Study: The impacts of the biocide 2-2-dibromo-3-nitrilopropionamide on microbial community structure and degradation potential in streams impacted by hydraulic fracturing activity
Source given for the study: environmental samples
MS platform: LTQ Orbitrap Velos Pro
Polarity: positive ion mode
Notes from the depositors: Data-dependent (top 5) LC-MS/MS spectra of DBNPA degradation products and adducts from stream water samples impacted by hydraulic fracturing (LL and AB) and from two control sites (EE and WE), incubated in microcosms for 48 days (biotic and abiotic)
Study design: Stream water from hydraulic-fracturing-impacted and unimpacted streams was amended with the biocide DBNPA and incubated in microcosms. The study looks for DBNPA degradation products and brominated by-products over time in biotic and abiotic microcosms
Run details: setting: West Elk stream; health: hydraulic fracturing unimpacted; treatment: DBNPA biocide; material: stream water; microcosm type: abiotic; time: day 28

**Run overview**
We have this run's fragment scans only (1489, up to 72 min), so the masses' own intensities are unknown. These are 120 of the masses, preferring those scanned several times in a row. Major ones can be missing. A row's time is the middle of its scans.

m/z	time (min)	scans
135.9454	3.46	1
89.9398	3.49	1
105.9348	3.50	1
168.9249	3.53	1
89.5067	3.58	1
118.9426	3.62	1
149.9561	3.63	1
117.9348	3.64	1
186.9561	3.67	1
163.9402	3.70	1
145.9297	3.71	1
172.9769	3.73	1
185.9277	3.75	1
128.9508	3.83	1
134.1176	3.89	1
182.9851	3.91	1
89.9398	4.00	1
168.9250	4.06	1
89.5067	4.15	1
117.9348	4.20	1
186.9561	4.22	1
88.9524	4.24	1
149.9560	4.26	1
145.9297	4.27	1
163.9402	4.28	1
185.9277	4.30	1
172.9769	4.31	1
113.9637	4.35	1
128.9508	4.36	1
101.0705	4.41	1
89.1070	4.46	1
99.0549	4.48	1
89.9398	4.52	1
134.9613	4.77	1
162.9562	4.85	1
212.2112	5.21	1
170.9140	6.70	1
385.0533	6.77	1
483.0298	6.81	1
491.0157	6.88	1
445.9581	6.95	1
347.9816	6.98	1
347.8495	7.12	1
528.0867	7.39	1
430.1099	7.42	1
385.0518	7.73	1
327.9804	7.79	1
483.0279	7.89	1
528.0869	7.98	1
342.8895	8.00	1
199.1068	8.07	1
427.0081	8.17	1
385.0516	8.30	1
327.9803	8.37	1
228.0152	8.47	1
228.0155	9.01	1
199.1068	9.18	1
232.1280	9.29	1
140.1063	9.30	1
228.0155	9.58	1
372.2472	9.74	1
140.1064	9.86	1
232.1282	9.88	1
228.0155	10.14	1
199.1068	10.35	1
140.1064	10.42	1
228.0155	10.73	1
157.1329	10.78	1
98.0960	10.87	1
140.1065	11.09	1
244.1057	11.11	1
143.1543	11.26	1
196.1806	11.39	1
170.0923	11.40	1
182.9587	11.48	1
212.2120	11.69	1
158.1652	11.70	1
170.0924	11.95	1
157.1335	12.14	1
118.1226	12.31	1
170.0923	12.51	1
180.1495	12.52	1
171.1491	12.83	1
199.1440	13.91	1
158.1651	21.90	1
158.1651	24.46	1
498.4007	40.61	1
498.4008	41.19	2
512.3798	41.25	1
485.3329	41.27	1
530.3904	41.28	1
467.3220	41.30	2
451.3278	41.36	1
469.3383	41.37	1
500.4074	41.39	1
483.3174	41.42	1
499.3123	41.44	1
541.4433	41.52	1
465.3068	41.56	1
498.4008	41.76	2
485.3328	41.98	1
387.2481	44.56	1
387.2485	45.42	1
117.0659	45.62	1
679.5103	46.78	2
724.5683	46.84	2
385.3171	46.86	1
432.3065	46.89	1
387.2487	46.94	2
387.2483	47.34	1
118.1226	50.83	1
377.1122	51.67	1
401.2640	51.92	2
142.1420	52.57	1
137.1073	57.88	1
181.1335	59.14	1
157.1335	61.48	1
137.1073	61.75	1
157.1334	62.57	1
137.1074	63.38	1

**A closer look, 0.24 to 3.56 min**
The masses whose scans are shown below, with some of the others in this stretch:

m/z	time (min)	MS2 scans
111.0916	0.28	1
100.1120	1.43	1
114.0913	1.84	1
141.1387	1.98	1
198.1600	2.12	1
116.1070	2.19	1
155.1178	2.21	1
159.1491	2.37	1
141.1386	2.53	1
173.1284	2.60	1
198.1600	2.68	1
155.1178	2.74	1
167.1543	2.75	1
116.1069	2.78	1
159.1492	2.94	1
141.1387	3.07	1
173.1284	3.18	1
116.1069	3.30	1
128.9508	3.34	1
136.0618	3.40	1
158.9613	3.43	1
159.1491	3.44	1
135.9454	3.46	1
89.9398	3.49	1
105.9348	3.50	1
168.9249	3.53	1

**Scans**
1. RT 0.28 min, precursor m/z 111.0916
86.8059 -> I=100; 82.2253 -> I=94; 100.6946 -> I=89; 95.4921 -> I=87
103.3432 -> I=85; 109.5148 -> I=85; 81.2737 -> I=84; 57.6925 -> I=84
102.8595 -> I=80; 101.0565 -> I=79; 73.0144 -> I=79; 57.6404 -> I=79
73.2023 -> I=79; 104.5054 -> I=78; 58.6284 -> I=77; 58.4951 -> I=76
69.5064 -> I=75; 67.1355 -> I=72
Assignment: The ion is C6H11N2+. Some main peaks are unassigned, so the spectrum may be mixed.

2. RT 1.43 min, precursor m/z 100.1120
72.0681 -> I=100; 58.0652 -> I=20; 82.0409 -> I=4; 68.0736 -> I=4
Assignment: C6H14N+; most likely C6H13N as [M+H]+. No structure assigned. Some main peaks are unassigned, so the spectrum may be mixed.

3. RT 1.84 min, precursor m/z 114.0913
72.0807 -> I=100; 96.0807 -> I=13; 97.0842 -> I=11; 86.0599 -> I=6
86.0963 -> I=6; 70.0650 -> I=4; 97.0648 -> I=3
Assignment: The ion is C6H12NO+. (p = 1.00).
Peak assignments: 96.0807: C6H10N+ (loss of H2O) | 86.0963: C5H12N+ (loss of CO) | 86.0599: C4H8NO+ (loss of C2H4) | 72.0807: C4H10N+ (loss of C2H2O)

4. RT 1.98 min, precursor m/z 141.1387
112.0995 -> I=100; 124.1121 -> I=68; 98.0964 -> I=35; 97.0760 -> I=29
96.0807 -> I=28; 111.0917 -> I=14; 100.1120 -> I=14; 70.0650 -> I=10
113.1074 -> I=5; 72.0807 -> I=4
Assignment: C8H17N2+; most likely C8H16N2 as [M+H]+. No structure assigned. (p = 0.98).
Peak assignments: 124.1121: C8H14N+ (loss of NH3) | 113.1074: C6H13N2+ (loss of C2H4) | 111.0917: C6H11N2+ (loss of C2H6) | 100.1120: C6H14N+ (loss of C2H3N) | 98.0964: C6H12N+ (loss of C2H5N) | 97.0760: C5H9N2+ (loss of C3H8) | 96.0807: C6H10N+ (loss of C2H7N) | 70.0650: C4H8N+ (loss of C4H9N)

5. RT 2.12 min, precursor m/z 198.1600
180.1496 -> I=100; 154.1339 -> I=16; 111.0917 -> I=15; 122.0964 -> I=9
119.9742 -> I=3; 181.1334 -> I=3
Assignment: The ion is C10H20N3O+. (p = 0.97).
Peak assignments: 180.1496: C10H18N3+ (loss of H2O) | 154.1339: C8H16N3+ (loss of C2H4O) | 122.0964: C8H12N+ (loss of C2H8N2O) | 111.0917: C6H11N2+ (loss of C4H9NO)

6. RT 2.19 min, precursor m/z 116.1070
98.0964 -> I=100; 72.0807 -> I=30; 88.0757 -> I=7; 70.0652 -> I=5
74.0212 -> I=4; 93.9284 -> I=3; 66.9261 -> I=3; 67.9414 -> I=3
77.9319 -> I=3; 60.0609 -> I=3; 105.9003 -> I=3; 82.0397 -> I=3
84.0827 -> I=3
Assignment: The ion is C6H14NO+. (p = 1.00).
Peak assignments: 98.0964: C6H12N+ (loss of H2O) | 88.0757: C4H10NO+ (loss of C2H4) | 72.0807: C4H10N+ (loss of C2H4O) | 70.0652: C4H8N+ (loss of C2H6O)

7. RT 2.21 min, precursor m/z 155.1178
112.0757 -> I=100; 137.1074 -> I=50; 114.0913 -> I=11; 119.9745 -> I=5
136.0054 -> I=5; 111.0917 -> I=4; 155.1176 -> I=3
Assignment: The ion is C8H15N2O+. (p = 1.00).
Peak assignments: 155.1176: C8H15N2O+ (precursor) | 137.1074: C8H13N2+ (loss of H2O) | 114.0913: C6H12NO+ (loss of C2H3N) | 112.0757: C6H10NO+ (loss of C2H5N)

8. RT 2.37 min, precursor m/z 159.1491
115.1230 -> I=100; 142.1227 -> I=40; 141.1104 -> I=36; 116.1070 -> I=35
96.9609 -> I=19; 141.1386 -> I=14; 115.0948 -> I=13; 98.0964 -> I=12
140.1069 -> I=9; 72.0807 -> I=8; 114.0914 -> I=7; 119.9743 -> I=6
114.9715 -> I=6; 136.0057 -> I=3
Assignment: C8H19N2O+; most likely C8H18N2O as [M+H]+. No structure assigned. (p = 0.95).
Peak assignments: 142.1227: C8H16NO+ (loss of NH3) | 141.1386: C8H17N2+ (loss of H2O) | 116.1070: C6H14NO+ (loss of C2H5N) | 115.1230: C6H15N2+ (loss of C2H4O) | 114.0914: C6H12NO+ (loss of C2H7N) | 98.0964: C6H12N+ (loss of C2H7NO) | 72.0807: C4H10N+ (loss of C4H9NO)

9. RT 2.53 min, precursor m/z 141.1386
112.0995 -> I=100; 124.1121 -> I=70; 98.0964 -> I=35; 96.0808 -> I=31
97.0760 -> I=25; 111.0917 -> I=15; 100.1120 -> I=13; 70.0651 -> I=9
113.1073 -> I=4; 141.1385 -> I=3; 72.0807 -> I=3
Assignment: C8H17N2+; most likely C8H16N2 as [M+H]+. No structure assigned. (p = 0.98).
Peak assignments: 141.1385: C8H17N2+ (precursor) | 124.1121: C8H14N+ (loss of NH3) | 111.0917: C6H11N2+ (loss of C2H6) | 100.1120: C6H14N+ (loss of C2H3N) | 98.0964: C6H12N+ (loss of C2H5N) | 97.0760: C5H9N2+ (loss of C3H8) | 96.0808: C6H10N+ (loss of C2H7N) | 70.0651: C4H8N+ (loss of C4H9N)

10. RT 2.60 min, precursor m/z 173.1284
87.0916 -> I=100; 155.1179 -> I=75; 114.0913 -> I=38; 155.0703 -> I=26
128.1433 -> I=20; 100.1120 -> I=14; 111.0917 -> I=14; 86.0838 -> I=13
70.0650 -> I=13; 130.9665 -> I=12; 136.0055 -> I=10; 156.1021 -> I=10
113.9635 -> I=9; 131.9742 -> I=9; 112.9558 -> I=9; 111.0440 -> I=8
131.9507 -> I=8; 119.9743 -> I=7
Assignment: C8H17N2O2+; most likely C8H16N2O2 as [M+H]+. No structure assigned. (p = 0.90).
Peak assignments: 156.1021: C8H14NO2+ (loss of NH3) | 155.1179: C8H15N2O+ (loss of H2O) | 114.0913: C6H12NO+ (loss of C2H5NO) | 111.0917: C6H11N2+ (loss of C2H6O2) | 100.1120: C6H14N+ (loss of C2H3NO2) | 87.0916: C4H11N2+ (loss of C4H6O2) | 70.0650: C4H8N+

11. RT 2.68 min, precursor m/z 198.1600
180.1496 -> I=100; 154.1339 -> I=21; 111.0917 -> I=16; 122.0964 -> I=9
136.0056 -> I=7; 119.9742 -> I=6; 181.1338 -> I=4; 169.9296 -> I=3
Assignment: The ion is C10H20N3O+. (p = 0.97).
Peak assignments: 180.1496: C10H18N3+ (loss of H2O) | 154.1339: C8H16N3+ (loss of C2H4O) | 122.0964: C8H12N+ (loss of C2H8N2O) | 111.0917: C6H11N2+ (loss of C4H9NO)

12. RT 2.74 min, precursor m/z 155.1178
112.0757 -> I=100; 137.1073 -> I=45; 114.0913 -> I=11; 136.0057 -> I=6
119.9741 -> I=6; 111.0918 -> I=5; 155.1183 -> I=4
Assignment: C8H15N2O+; most likely C8H14N2O as [M+H]+. No structure assigned. (p = 0.90).
Peak assignments: 155.1183: C8H15N2O+ (precursor) | 137.1073: C8H13N2+ (loss of H2O) | 114.0913: C6H12NO+ (loss of C2H3N) | 112.0757: C6H10NO+ (loss of C2H5N) | 111.0918: C6H11N2+ (loss of C2H4O)

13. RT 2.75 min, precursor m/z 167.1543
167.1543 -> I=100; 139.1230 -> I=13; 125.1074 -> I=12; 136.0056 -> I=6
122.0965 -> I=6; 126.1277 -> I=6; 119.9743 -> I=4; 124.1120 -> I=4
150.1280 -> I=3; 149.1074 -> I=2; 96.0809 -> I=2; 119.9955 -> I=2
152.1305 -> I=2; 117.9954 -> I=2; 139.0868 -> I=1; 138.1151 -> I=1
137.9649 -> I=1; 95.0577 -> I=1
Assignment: The ion is C10H19N2+. A better scan would help confirm this. (p = 0.98).
Peak assignments: 167.1543: C10H19N2+ (precursor) | 150.1280: C10H16N+ (loss of NH3) | 139.1230: C8H15N2+ (loss of C2H4) | 126.1277: C8H16N+ (loss of C2H3N) | 125.1074: C7H13N2+ (loss of C3H6) | 124.1120: C8H14N+ (loss of C2H5N) | 122.0965: C8H12N+ (loss of C2H7N) | 96.0809: C6H10N+ (loss of C4H9N)

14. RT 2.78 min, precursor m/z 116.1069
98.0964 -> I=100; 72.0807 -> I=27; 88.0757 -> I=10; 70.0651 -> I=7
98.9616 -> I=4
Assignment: The ion is C6H14NO+. (p = 1.00).
Peak assignments: 98.0964: C6H12N+ (loss of H2O) | 88.0757: C4H10NO+ (loss of C2H4) | 72.0807: C4H10N+ (loss of C2H4O) | 70.0651: C4H8N+ (loss of C2H6O)

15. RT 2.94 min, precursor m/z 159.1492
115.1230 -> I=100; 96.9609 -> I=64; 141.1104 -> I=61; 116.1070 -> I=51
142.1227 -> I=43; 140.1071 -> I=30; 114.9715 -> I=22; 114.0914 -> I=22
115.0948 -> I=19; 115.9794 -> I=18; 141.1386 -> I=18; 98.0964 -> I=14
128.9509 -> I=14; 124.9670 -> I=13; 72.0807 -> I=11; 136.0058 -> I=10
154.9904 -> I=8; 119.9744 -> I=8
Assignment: C8H19N2O+; most likely C8H18N2O as [M+H]+. No structure assigned. A better scan would help confirm this. (p = 0.82).
Peak assignments: 142.1227: C8H16NO+ (loss of NH3) | 141.1386: C8H17N2+ (loss of H2O) | 116.1070: C6H14NO+ (loss of C2H5N) | 115.1230: C6H15N2+ (loss of C2H4O) | 114.0914: C6H12NO+ (loss of C2H7N) | 98.0964: C6H12N+ (loss of C2H7NO) | 72.0807: C4H10N+ (loss of C4H9NO)

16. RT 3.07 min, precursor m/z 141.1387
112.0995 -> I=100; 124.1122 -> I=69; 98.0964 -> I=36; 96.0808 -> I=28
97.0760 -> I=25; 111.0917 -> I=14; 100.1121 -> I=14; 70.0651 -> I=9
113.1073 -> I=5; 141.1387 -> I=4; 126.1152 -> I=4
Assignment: C8H17N2+; most likely C8H16N2 as [M+H]+. No structure assigned. (p = 0.98).
Peak assignments: 141.1387: C8H17N2+ (precursor) | 124.1122: C8H14N+ (loss of NH3) | 113.1073: C6H13N2+ (loss of C2H4) | 111.0917: C6H11N2+ (loss of C2H6) | 100.1121: C6H14N+ (loss of C2H3N) | 98.0964: C6H12N+ (loss of C2H5N) | 97.0760: C5H9N2+ (loss of C3H8) | 96.0808: C6H10N+ (loss of C2H7N) | 70.0651: C4H8N+ (loss of C4H9N)

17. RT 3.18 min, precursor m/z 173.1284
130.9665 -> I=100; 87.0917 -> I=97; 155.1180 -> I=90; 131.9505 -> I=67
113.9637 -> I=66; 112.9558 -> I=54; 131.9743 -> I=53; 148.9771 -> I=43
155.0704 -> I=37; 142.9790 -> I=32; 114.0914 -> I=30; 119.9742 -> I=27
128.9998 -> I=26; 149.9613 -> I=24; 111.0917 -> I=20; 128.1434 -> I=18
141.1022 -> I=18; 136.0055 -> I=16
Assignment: C8H17N2O2+; most likely C8H16N2O2 as [M+H]+. No structure assigned. Some main peaks are unassigned, so the spectrum may be mixed.

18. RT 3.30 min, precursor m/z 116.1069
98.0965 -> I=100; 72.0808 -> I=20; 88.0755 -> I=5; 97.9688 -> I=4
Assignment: The ion is C6H14NO+. (p = 1.00).
Peak assignments: 98.0965: C6H12N+ (loss of H2O) | 88.0755: C4H10NO+ (loss of C2H4) | 72.0808: C4H10N+ (loss of C2H4O)

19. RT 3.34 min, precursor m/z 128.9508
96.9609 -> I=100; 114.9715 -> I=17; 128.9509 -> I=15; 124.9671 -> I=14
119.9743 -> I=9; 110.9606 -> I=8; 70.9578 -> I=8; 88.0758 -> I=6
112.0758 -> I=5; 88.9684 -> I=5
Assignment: Likely inorganic or metal-containing ion. (p = 0.80)

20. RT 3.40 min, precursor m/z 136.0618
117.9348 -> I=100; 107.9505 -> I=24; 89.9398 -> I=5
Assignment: Tentative composition C5H6N5+. Some main peaks are unassigned, so the spectrum may be mixed.

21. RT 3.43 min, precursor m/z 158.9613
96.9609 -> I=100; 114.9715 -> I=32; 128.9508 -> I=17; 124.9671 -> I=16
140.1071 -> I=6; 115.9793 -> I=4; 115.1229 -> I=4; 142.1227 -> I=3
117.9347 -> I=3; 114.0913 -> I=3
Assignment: Likely salt cluster ion. (p = 0.80)

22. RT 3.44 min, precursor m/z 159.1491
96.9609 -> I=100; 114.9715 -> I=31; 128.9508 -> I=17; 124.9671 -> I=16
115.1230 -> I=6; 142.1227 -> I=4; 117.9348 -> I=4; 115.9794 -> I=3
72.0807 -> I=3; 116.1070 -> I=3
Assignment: C8H19N2O+; most likely C8H18N2O as [M+H]+. No structure assigned. Some main peaks are unassigned, so the spectrum may be mixed.

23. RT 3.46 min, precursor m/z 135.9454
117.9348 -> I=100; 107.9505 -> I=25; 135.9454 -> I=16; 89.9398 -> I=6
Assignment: Likely inorganic or metal-containing ion. (p = 0.80)

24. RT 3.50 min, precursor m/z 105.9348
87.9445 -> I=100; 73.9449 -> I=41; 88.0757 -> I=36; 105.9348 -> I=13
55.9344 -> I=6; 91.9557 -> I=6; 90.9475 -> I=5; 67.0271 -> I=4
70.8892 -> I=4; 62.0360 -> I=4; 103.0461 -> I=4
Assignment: Likely inorganic or metal-containing ion. (p = 0.80)

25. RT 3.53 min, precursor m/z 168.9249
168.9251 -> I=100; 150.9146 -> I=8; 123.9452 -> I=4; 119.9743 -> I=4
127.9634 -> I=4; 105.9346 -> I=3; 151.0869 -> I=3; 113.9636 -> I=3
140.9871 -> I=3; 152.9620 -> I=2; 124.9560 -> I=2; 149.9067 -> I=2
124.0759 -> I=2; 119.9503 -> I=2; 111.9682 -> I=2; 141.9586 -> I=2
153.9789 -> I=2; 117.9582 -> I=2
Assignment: Neutral losses: H2O to 150.9146. No confident formula. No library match.

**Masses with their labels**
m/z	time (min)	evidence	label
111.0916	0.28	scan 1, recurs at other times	probably C6H11N2+ (the spectrum may be mixed) (perhaps background, or a peak's tail)
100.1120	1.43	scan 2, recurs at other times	probably C6H13N [M+H]+ (the spectrum may be mixed) (perhaps background, or a peak's tail)
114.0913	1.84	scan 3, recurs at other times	C6H12NO+ (perhaps background, or a peak's tail)
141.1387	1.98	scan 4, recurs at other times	probably C8H16N2 [M+H]+ (perhaps background, or a peak's tail)
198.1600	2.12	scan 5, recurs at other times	C10H20N3O+ (perhaps background, or a peak's tail)
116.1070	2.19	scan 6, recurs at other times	C6H14NO+ (perhaps background, or a peak's tail)
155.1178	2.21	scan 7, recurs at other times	C8H15N2O+ (perhaps background, or a peak's tail)
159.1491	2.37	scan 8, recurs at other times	probably C8H18N2O [M+H]+ (perhaps background, or a peak's tail)
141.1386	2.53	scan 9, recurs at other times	probably C8H16N2 [M+H]+ (perhaps background, or a peak's tail)
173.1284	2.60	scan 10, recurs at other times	probably C8H16N2O2 [M+H]+ (perhaps background, or a peak's tail)
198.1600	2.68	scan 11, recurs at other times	C10H20N3O+ (perhaps background, or a peak's tail)
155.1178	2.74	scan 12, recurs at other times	probably C8H14N2O [M+H]+ (perhaps background, or a peak's tail)
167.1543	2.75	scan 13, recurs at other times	probably C10H19N2+ (perhaps background, or a peak's tail)
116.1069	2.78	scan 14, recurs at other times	C6H14NO+ (perhaps background, or a peak's tail)
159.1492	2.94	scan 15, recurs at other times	probably C8H18N2O [M+H]+ (perhaps background, or a peak's tail)
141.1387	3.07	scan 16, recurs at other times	probably C8H16N2 [M+H]+ (perhaps background, or a peak's tail)
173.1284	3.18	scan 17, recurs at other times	probably C8H16N2O2 [M+H]+ (the spectrum may be mixed) (perhaps background, or a peak's tail)
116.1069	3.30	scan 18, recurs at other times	C6H14NO+ (perhaps background, or a peak's tail)
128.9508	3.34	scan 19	probably an inorganic or metal-containing ion
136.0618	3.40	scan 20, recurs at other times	tentatively C5H6N5+ (the spectrum may be mixed) (perhaps background, or a peak's tail)
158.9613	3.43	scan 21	probably a salt cluster ion
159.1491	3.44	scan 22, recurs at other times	probably C8H18N2O [M+H]+ (the spectrum may be mixed) (perhaps background, or a peak's tail)
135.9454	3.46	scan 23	probably an inorganic or metal-containing ion
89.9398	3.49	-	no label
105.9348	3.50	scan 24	probably an inorganic or metal-containing ion
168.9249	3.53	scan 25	no label